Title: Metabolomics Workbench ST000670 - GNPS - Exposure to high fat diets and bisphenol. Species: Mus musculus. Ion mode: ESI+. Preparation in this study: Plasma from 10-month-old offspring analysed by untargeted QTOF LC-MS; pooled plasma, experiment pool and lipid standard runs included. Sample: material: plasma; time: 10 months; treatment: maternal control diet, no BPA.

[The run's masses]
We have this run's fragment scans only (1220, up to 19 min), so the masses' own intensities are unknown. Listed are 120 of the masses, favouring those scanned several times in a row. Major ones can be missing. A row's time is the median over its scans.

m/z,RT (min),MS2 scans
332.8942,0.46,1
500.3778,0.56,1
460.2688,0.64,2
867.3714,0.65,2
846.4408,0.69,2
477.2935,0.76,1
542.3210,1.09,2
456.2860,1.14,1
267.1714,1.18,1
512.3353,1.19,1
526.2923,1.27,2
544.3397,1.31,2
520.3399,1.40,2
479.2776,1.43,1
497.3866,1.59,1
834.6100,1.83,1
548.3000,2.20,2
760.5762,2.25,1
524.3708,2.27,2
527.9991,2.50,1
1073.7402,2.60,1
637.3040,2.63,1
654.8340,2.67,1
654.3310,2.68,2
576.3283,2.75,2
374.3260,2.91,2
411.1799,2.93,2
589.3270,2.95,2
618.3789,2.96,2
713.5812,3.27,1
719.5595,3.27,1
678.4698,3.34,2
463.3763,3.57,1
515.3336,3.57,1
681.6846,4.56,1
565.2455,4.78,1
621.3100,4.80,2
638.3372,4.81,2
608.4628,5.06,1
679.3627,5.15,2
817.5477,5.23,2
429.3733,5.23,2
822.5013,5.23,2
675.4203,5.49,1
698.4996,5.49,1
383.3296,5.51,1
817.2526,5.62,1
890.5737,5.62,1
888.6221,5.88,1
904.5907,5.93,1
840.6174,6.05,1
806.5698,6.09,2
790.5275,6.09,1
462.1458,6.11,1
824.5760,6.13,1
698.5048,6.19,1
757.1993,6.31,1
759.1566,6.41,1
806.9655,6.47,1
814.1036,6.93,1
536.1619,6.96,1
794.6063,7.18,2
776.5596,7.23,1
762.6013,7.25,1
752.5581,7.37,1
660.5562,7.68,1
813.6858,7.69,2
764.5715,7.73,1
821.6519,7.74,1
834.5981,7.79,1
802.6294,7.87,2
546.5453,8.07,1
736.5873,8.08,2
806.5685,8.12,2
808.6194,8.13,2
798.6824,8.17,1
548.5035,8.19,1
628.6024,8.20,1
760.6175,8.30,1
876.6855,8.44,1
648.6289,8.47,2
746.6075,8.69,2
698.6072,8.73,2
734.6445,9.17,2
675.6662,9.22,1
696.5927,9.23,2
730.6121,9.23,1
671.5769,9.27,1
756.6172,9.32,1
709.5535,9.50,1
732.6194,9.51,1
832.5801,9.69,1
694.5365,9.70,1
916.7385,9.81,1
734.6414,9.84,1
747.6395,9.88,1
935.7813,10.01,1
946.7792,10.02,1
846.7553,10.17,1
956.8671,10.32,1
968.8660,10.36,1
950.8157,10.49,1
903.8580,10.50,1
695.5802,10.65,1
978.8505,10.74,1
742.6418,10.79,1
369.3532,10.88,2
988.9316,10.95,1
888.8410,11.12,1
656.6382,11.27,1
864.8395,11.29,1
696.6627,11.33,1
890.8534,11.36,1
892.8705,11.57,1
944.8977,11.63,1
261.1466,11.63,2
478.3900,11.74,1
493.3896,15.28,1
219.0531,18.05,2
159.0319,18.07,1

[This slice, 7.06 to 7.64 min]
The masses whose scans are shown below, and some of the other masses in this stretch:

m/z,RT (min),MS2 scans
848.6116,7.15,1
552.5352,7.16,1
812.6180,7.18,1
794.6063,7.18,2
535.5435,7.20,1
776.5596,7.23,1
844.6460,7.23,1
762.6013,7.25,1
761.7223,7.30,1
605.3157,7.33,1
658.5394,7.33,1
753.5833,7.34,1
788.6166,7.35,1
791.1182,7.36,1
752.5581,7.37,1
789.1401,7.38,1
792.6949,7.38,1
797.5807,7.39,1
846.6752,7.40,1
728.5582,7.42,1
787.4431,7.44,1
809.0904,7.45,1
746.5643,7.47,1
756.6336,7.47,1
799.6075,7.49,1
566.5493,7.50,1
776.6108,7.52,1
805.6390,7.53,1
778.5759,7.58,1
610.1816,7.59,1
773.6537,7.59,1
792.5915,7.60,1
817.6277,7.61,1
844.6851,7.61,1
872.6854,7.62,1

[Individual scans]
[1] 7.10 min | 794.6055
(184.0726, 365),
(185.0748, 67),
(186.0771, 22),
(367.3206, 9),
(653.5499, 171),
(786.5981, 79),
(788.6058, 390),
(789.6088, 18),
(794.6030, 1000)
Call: Level 3: PC O-38:5 | C46H84NO7P | [M+H]+.

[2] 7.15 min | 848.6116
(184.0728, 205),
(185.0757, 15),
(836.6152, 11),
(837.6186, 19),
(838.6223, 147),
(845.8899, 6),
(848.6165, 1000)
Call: Best ion formula, uncertain: C49H87NO8P+.

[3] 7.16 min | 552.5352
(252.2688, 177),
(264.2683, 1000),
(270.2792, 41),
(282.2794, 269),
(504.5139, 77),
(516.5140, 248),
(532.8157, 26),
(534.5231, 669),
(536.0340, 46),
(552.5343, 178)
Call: ceramide; Cer 18:1;O2/17:0; C35H69NO3; [M+H]+.

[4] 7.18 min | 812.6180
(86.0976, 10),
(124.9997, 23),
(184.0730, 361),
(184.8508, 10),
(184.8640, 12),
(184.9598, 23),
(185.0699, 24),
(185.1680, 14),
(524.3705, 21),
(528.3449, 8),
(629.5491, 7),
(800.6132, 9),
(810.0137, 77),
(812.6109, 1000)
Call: [M+H]+ of PC 38:3, C46H86NO8P (rule-based lipid annotation).

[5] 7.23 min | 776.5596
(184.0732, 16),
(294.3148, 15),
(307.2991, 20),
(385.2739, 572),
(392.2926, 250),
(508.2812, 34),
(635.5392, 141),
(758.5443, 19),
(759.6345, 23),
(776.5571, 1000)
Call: Composition C45H79NO7P+; not identified further. Likely class: Glycerophospholipids.

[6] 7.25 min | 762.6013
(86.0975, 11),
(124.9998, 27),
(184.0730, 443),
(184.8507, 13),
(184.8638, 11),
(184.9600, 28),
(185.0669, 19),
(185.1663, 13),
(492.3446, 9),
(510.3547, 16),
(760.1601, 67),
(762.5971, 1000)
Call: Lipid: PC 34:0 (C42H84NO8P, [M+H]+). Only the total of carbons and double bonds is known.

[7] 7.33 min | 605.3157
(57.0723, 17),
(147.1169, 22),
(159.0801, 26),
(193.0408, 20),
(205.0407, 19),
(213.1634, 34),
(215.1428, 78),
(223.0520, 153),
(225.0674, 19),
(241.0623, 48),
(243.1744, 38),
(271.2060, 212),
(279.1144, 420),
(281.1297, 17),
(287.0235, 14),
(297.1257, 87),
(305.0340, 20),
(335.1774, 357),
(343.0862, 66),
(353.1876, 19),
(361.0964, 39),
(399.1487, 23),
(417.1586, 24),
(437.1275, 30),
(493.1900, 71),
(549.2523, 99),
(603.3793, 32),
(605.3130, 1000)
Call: Tentative: Bis (2,4-di-tert-butylphenyl) pentaerythritol diphosphite (C33H50O6P2, [M+H]+), CC(C)(C)c1ccc(OP2OCC3(CO2)COP(Oc2ccc(C(C)(C)C)cc2C(C)(C)C)OC3)c(C(C)(C)C)c1, or a close isomer.

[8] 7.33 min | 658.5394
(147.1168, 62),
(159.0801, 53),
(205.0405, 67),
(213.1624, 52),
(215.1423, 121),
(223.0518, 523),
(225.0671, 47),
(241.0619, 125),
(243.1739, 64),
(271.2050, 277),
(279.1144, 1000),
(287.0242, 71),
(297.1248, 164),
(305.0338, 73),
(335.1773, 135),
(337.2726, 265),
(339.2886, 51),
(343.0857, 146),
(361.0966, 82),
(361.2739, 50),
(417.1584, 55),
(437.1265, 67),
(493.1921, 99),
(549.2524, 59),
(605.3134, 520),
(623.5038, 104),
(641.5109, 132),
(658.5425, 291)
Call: Lipid: DG 18:2_20:4 (C41H68O5, [M+NH4]+). Double-bond positions are not determined.

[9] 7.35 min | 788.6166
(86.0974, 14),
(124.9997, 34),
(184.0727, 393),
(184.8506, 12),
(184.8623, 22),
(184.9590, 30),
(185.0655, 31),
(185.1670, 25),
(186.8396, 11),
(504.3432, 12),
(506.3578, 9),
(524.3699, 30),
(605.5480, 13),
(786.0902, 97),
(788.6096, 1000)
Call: Lipid: PC 36:1 (C44H86NO8P, [M+H]+). Only the total of carbons and double bonds is known.

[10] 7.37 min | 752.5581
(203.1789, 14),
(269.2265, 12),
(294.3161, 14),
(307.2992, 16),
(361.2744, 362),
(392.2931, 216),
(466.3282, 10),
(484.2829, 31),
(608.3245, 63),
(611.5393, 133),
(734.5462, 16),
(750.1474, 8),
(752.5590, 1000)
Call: [M+H]+ of PE O-38:5, C43H78NO7P.

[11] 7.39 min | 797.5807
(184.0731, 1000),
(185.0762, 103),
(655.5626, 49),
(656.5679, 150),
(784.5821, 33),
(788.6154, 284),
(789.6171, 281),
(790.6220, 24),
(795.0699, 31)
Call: Composition C44H82N2O8P+; not identified further. Likely class: Glycerophospholipids.

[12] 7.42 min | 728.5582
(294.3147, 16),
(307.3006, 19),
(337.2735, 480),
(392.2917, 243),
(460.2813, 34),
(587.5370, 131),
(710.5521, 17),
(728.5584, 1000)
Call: Neutral losses: C2H8NO4P to 587.5370. A weak lead: PE O-36:3, C41H78NO7P, [M+H]+.

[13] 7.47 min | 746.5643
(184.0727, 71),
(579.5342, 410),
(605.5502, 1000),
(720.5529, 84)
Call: Best ion formula, uncertain: C41H81NO8P+. Likely class: Glycerophospholipids. A better scan would help confirm this.

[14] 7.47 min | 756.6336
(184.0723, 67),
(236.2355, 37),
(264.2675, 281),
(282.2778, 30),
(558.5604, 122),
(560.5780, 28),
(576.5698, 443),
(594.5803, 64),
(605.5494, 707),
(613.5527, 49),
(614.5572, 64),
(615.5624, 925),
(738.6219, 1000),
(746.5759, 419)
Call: Likely formula C44H85NO8 ([M+H]+, ion C44H86NO8+). Likely class: Sphingolipids.

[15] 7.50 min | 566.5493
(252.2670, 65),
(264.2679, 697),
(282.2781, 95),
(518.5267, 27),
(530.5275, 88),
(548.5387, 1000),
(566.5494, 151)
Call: ceramide; Cer 18:1;O2/18:0; C36H71NO3; [M+H]+.

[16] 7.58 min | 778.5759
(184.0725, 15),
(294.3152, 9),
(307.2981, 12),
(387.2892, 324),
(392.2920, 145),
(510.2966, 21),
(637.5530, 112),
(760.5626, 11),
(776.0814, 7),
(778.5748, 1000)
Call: Neutral losses: C2H8NO4P to 637.5530. A weak lead: PE O-40:6, C45H80NO7P, [M+H]+.

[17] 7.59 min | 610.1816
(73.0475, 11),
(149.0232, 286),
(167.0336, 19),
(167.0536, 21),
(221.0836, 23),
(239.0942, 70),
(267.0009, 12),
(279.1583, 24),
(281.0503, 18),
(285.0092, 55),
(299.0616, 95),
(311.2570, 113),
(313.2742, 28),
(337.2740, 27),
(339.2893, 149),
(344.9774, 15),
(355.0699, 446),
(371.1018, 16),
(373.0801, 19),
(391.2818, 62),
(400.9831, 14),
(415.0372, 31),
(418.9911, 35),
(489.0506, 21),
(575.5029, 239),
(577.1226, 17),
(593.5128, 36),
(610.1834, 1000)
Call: Likely siloxane background ion.

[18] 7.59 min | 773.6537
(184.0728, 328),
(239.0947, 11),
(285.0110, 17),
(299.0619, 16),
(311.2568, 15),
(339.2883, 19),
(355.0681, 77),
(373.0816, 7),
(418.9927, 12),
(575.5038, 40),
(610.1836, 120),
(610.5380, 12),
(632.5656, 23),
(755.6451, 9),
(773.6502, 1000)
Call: Fragments are those of a sphingomyelin. Mass fits SM 39:1;O2, C44H89N2O6P, as [M+H]+. Only the total of carbons and double bonds is known.

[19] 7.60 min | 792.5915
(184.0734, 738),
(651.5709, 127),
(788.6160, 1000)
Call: Neutral losses: C2H8NO4P to 651.5709. Composition C46H83NO7P+; not identified further.

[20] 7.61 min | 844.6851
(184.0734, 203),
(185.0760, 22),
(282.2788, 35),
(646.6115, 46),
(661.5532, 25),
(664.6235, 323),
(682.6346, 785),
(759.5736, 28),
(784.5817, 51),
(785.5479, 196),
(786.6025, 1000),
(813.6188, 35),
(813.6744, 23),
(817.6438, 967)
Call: Neutral losses: C6H10O5 to 682.6346, C6H12O6 to 664.6235. Composition C48H94NO10+; not identified further.

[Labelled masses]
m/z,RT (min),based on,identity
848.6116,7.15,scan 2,tentatively C49H87NO8P+
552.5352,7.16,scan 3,"Cer 18:1;O2/17:0, C35H69NO3 [M+H]+"
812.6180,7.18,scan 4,"PC 38:3, C46H86NO8P [M+H]+"
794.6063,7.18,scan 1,"PC O-38:5, C46H84NO7P [M+H]+"
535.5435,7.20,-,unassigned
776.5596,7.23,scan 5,C45H79NO7P+
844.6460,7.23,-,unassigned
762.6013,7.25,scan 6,"PC 34:0, C42H84NO8P [M+H]+"
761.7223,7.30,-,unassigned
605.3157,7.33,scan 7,"tentatively Bis (2,4-di-tert-butylphenyl) pentaerythritol diphosphite or an isomer, C33H50O6P2 [M+H]+, usually a lab contaminant"
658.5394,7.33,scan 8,"DG 18:2_20:4, C41H68O5 [M+NH4]+"
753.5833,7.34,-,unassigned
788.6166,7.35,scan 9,"PC 36:1, C44H86NO8P [M+H]+"
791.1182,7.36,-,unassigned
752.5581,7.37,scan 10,"PE O-38:5, C43H78NO7P [M+H]+"
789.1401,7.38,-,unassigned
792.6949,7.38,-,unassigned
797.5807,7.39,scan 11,C44H82N2O8P+
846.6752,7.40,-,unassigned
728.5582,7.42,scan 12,"tentatively PE O-36:3, C41H78NO7P [M+H]+"
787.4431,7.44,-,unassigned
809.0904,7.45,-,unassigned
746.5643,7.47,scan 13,tentatively C41H81NO8P+
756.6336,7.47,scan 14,probably C44H85NO8 [M+H]+
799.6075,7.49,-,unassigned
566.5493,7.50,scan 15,"Cer 18:1;O2/18:0, C36H71NO3 [M+H]+"
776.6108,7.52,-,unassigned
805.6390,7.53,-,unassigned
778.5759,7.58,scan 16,"tentatively PE O-40:6, C45H80NO7P [M+H]+"
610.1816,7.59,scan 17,probably a siloxane background ion
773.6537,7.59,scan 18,"SM 39:1;O2, C44H89N2O6P [M+H]+"
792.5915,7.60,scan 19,probably C46H83NO7P+
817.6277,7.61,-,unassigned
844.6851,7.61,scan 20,probably C48H94NO10+
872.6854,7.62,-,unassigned